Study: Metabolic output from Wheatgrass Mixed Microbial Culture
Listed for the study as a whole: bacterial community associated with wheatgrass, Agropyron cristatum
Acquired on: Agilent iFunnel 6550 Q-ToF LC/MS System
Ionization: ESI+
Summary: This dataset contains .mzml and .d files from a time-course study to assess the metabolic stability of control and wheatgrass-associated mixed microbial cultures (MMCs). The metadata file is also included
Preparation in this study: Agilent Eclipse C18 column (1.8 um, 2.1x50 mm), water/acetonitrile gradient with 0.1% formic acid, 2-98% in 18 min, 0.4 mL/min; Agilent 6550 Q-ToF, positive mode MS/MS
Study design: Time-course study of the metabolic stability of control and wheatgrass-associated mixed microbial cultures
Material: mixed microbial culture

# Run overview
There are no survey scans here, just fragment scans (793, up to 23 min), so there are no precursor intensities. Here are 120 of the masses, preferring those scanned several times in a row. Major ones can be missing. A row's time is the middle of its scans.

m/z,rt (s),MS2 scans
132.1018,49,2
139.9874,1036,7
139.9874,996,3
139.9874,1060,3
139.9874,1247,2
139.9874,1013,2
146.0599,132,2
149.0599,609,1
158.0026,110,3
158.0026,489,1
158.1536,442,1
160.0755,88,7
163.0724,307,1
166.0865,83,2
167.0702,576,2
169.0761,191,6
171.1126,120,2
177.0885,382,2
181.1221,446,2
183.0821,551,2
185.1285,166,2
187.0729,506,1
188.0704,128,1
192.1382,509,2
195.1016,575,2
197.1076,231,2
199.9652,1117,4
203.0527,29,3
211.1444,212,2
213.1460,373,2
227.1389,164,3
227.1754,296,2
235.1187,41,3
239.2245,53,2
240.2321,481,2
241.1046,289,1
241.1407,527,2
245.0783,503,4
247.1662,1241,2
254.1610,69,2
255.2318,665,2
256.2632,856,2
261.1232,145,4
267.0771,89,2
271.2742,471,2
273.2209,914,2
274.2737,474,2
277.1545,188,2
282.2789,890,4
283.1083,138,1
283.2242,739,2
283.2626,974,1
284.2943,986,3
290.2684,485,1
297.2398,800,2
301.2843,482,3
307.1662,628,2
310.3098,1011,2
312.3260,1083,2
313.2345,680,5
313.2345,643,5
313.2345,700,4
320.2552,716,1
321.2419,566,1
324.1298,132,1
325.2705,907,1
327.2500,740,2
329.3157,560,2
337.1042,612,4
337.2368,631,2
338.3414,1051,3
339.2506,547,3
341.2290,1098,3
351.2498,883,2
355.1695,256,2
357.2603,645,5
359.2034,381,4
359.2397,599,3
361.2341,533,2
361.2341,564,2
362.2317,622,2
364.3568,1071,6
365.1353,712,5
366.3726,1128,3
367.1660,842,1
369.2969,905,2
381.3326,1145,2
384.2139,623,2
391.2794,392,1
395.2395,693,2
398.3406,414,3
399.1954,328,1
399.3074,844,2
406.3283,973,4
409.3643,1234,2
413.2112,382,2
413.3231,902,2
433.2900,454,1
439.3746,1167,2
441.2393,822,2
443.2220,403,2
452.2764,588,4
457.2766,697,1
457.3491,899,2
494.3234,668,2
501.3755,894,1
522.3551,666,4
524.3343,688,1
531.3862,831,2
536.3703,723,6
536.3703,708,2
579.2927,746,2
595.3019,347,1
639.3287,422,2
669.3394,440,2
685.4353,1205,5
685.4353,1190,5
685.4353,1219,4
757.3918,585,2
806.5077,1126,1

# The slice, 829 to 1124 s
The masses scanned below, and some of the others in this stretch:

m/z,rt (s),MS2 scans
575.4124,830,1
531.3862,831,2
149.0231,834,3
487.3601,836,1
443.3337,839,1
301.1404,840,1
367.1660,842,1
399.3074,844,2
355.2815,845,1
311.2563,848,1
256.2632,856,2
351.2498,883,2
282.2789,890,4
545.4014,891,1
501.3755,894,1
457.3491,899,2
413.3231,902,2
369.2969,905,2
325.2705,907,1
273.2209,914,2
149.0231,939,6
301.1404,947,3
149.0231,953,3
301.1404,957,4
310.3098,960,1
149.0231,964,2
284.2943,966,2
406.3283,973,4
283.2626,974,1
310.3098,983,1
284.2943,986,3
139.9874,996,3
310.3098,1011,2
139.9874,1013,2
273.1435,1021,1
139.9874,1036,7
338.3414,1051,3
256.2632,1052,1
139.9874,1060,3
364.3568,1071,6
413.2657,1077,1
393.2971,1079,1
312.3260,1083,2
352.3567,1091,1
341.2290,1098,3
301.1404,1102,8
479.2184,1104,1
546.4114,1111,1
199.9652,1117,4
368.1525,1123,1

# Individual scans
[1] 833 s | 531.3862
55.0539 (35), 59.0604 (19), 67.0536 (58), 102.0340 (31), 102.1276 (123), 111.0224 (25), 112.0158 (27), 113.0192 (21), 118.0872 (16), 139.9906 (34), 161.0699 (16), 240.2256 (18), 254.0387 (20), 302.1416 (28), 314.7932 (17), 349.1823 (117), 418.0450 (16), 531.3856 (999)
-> Ion formula probably C27H56NaO8+. This scan alone may not settle the call.

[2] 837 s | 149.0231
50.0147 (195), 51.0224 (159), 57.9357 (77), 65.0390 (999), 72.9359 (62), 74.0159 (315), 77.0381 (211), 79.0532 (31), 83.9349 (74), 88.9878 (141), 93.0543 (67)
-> Ion formula C8H5O3+; adduct and structure open. This scan alone may not settle the call. Confidence 0.98.
Peaks:
  m/z 77.0381 C6H5+ (loss of C2O3)
  m/z 65.0390 C5H5+ (loss of C3O3)
  m/z 51.0224 C4H3+ (loss of C4H2O3)
  m/z 50.0147 C4H2+•

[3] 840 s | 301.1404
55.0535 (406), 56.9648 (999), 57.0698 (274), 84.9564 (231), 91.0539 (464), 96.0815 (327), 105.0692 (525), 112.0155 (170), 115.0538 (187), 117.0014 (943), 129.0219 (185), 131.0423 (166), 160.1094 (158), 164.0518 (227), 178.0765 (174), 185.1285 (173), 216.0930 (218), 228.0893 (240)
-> Ion formula probably C16H22NaO4+. Much of the strong signal is not assigned to this ion.

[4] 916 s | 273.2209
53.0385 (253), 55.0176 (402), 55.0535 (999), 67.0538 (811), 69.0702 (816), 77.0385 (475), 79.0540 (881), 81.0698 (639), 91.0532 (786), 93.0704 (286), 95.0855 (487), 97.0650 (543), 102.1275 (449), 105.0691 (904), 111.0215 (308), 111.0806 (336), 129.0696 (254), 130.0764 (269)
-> Low-mass fragments fit 129.0696 C10H9+, 111.0806 C7H11O+, 105.0691 C8H9+, 97.0650 C6H9O+, 95.0855 C7H11+, 93.0704 C7H9+, 81.0698 C6H9+, 79.0540 C6H7+, 77.0385 C6H5+, 69.0702 C5H9+, 67.0538 C5H7+, 55.0535 C4H7+, 55.0176 C3H3O+, 53.0385 C4H5+. No formula scored well. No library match.

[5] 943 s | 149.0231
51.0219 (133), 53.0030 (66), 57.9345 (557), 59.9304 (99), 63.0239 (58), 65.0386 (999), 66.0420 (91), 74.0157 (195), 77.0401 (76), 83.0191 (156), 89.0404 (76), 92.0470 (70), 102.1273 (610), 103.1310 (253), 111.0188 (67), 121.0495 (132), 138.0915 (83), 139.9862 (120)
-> Ion formula C8H5O3+; adduct and structure open. Much of the strong signal is not assigned to this ion.

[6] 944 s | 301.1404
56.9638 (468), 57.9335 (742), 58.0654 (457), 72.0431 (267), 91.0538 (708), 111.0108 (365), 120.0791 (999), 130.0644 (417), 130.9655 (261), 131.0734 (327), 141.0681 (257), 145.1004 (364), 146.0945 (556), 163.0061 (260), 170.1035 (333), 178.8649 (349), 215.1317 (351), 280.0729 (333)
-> Low-mass fragments fit 145.1004 C11H13+, 130.0644 C9H8N+, 91.0538 C7H7+, 58.0654 C3H8N+. Often a marker: 130.0644 (indole methylene), 91.0538 (benzyl or tropylium); isomers are possible. No formula scored well. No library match.

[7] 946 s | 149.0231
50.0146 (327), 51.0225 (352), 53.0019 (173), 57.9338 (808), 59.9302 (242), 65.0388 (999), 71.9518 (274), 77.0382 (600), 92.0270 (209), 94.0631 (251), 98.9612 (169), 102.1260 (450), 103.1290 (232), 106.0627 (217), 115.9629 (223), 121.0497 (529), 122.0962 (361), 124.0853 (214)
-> Ion formula C8H5O3+; adduct and structure open. Much of the strong signal is not assigned to this ion.

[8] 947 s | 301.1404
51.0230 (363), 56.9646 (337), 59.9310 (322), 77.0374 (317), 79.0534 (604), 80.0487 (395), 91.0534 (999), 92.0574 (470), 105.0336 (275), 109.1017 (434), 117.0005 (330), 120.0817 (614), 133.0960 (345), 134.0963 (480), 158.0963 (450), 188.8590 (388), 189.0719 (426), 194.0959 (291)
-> Low-mass fragments fit 158.0963 C11H12N+, 134.0963 C9H12N+, 109.1017 C8H13+, 91.0534 C7H7+, 80.0487 C5H6N+, 79.0534 C6H7+, 51.0230 C4H3+. Often a marker: 91.0534 (benzyl or tropylium); isomers are possible. No formula scored well. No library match.

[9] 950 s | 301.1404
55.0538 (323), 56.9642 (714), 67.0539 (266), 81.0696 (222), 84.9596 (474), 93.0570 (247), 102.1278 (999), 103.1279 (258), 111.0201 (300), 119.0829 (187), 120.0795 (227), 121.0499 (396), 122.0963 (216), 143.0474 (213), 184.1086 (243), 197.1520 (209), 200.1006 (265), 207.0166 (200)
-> Low-mass fragments fit 122.0963 C8H12N+, 102.1278 C6H16N+, 81.0696 C6H9+, 67.0539 C5H7+, 55.0538 C4H7+. No formula scored well. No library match.

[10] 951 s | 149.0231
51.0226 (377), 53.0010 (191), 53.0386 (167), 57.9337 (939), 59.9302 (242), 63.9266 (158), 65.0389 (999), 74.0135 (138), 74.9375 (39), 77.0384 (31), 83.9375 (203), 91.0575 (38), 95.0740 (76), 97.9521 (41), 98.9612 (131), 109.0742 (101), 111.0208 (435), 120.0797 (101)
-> Low-mass fragments fit 65.0389 C5H5+, 51.0226 C4H3+. No formula scored well. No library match.

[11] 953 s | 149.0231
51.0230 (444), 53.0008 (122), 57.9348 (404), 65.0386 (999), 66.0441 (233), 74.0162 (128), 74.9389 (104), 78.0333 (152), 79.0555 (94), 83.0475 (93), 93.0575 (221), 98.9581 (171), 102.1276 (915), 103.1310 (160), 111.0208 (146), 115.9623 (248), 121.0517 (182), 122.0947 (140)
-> Ion formula C8H5O3+; adduct and structure open. Much of the strong signal is not assigned to this ion.

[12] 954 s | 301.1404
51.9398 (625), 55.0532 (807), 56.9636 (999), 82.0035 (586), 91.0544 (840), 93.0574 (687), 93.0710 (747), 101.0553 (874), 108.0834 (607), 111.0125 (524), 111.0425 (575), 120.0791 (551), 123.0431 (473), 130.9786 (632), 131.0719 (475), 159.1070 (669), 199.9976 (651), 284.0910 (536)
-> Low-mass fragments fit 91.0544 C7H7+. Often a marker: 91.0544 (benzyl or tropylium); isomers are possible. No formula scored well. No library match.

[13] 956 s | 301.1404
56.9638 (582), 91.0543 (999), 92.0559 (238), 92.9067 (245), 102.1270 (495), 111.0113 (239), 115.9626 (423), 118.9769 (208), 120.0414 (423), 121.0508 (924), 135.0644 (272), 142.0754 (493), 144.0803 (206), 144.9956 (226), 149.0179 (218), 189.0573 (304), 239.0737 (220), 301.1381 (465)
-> Ion formula probably C16H22NaO4+. Much of the strong signal is not assigned to this ion.

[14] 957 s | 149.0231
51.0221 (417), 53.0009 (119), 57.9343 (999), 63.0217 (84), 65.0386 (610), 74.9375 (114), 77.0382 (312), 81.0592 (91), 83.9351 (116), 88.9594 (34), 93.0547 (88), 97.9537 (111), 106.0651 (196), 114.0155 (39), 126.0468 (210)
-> Ion formula probably C8H5O3+. Much of the strong signal is not assigned to this ion.

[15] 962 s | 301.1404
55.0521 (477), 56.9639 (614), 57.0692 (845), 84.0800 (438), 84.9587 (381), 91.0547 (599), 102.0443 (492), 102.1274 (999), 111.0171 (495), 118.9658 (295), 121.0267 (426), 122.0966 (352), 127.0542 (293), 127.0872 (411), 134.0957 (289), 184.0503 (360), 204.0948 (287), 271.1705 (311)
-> Low-mass fragments fit 134.0957 C9H12N+, 127.0872 C6H11N2O+, 122.0966 C8H12N+, 102.1274 C6H16N+, 91.0547 C7H7+, 84.0800 C5H10N+, 57.0692 C4H9+. Often a marker: 91.0547 (benzyl or tropylium), 84.0800 (lysine or pipecolate immonium); isomers are possible. No formula scored well. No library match.

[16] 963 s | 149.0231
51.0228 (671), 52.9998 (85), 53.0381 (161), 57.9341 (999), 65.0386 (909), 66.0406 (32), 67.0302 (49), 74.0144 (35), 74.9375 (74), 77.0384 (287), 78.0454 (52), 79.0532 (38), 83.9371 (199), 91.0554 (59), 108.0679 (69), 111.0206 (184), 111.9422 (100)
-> Ion formula C8H5O3+; adduct and structure open. Confidence 1.00.
Peaks:
  m/z 77.0384 C6H5+ (loss of C2O3)
  m/z 65.0386 C5H5+ (loss of C3O3)
  m/z 51.0228 C4H3+ (loss of C4H2O3)

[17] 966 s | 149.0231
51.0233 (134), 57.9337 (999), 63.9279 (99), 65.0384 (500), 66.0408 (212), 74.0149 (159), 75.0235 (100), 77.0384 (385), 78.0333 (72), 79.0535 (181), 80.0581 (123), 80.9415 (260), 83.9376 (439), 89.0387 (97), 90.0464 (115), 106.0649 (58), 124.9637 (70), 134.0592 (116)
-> Ion formula probably C8H5O3+. Much of the strong signal is not assigned to this ion.

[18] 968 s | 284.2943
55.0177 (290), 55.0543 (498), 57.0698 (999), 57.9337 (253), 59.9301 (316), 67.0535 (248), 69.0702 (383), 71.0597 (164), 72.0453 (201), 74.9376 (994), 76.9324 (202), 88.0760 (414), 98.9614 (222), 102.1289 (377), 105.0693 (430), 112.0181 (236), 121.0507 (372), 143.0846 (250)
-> Ion formula probably C18H38NO+.

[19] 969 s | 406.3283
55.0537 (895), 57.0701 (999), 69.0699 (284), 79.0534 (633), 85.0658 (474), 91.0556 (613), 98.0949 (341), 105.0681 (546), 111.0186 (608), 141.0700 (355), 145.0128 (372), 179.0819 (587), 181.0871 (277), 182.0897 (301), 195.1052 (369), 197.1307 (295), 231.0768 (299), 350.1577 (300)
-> Low-mass fragments fit 141.0700 C11H9+, 111.0186 C4H3N2O2+, 79.0534 C6H7+, 69.0699 C5H9+, 57.0701 C4H9+, 55.0537 C4H7+. No formula scored well. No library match.

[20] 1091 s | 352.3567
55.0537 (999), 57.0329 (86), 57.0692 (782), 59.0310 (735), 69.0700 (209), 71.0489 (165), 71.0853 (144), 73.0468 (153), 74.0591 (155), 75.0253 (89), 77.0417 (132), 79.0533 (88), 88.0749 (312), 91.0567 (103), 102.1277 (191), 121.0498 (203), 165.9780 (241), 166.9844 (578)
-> Low-mass fragments fit 102.1277 C6H16N+, 88.0749 C4H10NO+, 71.0853 C5H11+, 71.0489 C4H7O+, 69.0700 C5H9+, 57.0692 C4H9+, 57.0329 C3H5O+, 55.0537 C4H7+. No formula scored well. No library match.

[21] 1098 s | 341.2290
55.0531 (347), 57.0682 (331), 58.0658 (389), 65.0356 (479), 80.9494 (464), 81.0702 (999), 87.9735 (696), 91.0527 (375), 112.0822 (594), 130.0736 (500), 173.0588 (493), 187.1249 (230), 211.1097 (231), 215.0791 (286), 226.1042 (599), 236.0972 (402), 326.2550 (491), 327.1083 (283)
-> Low-mass fragments fit 81.0702 C6H9+, 58.0658 C3H8N+. No formula scored well. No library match.

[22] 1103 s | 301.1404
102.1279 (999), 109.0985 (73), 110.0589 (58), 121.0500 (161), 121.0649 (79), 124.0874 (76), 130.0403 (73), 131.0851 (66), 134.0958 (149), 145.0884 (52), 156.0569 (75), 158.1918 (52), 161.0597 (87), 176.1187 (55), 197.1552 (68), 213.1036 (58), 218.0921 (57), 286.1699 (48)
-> Ion formula probably C16H22NaO4+. This scan alone may not settle the call. Much of the strong signal is not assigned to this ion.

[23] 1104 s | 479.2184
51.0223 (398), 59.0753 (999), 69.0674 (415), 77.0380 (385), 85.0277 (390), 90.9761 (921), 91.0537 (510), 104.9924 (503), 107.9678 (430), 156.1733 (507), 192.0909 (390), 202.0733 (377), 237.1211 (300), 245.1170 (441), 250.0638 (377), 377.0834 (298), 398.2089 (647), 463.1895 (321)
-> Low-mass fragments fit 91.0537 C7H7+, 85.0277 C4H5O2+, 77.0380 C6H5+, 51.0223 C4H3+. Often a marker: 91.0537 (benzyl or tropylium); isomers are possible. No formula scored well. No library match.

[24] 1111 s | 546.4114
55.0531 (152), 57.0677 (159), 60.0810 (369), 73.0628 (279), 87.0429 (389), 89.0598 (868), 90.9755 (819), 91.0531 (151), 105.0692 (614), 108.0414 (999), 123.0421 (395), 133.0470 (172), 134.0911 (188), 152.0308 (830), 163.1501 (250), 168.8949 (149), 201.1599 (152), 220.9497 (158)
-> Low-mass fragments fit 105.0692 C8H9+, 89.0598 C4H9O2+, 60.0810 C3H10N+. Often a marker: 89.0598 (polyethylene glycol unit); isomers are possible. No formula scored well. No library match.

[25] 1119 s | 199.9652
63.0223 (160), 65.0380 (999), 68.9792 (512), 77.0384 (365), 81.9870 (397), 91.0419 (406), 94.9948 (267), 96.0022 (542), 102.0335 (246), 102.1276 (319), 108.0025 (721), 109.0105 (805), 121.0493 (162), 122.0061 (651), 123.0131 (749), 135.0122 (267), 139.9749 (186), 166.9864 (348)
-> C7H6NS3+; most likely C7H5NS3 as [M+H]+. No structure assigned. Confidence 0.82.
Peaks:
  m/z 166.9864 C7H5NS2+•
  m/z 139.9749 C6H4S2+•
  m/z 123.0131 C6H5NS+•
  m/z 122.0061 C6H4NS+ (loss of CH2S2)
  m/z 109.0105 C6H5S+ (loss of CHNS2)
  m/z 108.0025 C6H4S+•
  m/z 102.0335 C7H4N+ (loss of H2S3)
  m/z 96.0022 C5H4S+•
  m/z 94.9948 C5H3S+
  m/z 91.0419 C6H5N+•
  m/z 81.9870 C4H2S+•
  m/z 77.0384 C6H5+
  m/z 68.9792 C3HS+
  m/z 65.0380 C5H5+
  m/z 63.0223 C5H3+
Candidates for C7H5NS3 [M+H]+, with the chance of each:
  2-(disulfanyl)-1,3-benzothiazole, SSc1nc2ccccc2s1 (0.49)
  something else (0.51)

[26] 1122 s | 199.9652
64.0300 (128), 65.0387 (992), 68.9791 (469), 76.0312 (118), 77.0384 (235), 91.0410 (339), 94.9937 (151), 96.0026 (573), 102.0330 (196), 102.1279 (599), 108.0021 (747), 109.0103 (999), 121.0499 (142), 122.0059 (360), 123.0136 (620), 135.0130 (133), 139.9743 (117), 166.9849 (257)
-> C7H6NS3+; most likely C7H5NS3 as [M+H]+. No structure assigned. Confidence 0.82.
Peaks:
  m/z 166.9849 C7H5NS2+•
  m/z 139.9743 C6H4S2+•
  m/z 135.0130 C7H5NS+•
  m/z 123.0136 C6H5NS+•
  m/z 122.0059 C6H4NS+ (loss of CH2S2)
  m/z 109.0103 C6H5S+ (loss of CHNS2)
  m/z 108.0021 C6H4S+•
  m/z 102.0330 C7H4N+ (loss of H2S3)
  m/z 96.0026 C5H4S+•
  m/z 91.0410 C6H5N+•
  m/z 77.0384 C6H5+
  m/z 76.0312 C6H4+•
  m/z 68.9791 C3HS+
  m/z 65.0387 C5H5+
  m/z 64.0300 C5H4+•
Candidates for C7H5NS3 [M+H]+, with the chance of each:
  2-(disulfanyl)-1,3-benzothiazole, SSc1nc2ccccc2s1 (0.49)
  something else (0.51)

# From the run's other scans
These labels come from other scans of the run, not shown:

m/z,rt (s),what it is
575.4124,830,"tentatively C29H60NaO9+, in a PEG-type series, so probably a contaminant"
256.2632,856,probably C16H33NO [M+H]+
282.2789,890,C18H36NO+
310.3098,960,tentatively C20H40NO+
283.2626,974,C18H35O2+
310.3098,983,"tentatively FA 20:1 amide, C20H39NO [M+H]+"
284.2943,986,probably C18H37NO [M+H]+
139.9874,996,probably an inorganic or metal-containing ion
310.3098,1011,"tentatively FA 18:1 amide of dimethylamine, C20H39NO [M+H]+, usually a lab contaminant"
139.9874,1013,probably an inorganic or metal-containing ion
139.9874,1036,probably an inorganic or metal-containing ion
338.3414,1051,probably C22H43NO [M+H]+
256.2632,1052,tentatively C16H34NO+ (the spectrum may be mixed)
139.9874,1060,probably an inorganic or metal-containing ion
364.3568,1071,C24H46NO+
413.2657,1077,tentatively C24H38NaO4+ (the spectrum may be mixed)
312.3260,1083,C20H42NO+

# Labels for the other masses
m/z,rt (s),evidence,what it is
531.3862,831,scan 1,"tentatively C27H56NaO8+, in a PEG-type series, so probably a contaminant"
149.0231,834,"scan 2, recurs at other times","probably C8H5O3+ (perhaps background, or a peak's tail)"
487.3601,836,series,"likely a PEG-type polymer or detergent, in a series 44.026 Da apart in neutral mass"
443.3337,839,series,"likely a PEG-type polymer or detergent, in a series 44.026 Da apart in neutral mass"
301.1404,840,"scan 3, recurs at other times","tentatively C16H22NaO4+ (the spectrum may be mixed) (perhaps background, or a peak's tail)"
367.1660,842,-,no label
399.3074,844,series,"likely a PEG-type polymer or detergent, in a series 44.026 Da apart in neutral mass"
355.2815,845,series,"likely a PEG-type polymer or detergent, in a series 44.026 Da apart in neutral mass"
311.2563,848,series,"likely a PEG-type polymer or detergent, in a series 44.026 Da apart in neutral mass"
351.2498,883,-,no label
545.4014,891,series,"likely a PEG-type polymer or detergent, in a series 44.026 Da apart in neutral mass"
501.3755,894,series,"likely a PEG-type polymer or detergent, in a series 44.026 Da apart in neutral mass"
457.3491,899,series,"likely a PEG-type polymer or detergent, in a series 44.026 Da apart in neutral mass"
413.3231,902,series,"likely a PEG-type polymer or detergent, in a series 44.026 Da apart in neutral mass"
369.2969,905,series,"likely a PEG-type polymer or detergent, in a series 44.026 Da apart in neutral mass"
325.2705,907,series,"likely a PEG-type polymer or detergent, in a series 44.026 Da apart in neutral mass"
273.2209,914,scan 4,no label
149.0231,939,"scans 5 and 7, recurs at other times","probably C8H5O3+ (the spectrum may be mixed) (perhaps background, or a peak's tail)"
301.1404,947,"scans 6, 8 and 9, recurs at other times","no label (perhaps background, or a peak's tail)"
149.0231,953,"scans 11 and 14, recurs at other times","probably C8H5O3+ (the spectrum may be mixed) (perhaps background, or a peak's tail)"
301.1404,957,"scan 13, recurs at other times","tentatively C16H22NaO4+ (the spectrum may be mixed) (perhaps background, or a peak's tail)"
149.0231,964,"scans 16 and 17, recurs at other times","C8H5O3+ (perhaps background, or a peak's tail)"
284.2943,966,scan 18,tentatively C18H38NO+
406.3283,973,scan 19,no label
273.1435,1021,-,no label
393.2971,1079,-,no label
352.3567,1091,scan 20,no label
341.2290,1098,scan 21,no label
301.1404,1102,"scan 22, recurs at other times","tentatively C16H22NaO4+ (the spectrum may be mixed) (perhaps background, or a peak's tail)"
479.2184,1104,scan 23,no label
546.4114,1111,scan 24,no label
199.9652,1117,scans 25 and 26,probably C7H5NS3 [M+H]+
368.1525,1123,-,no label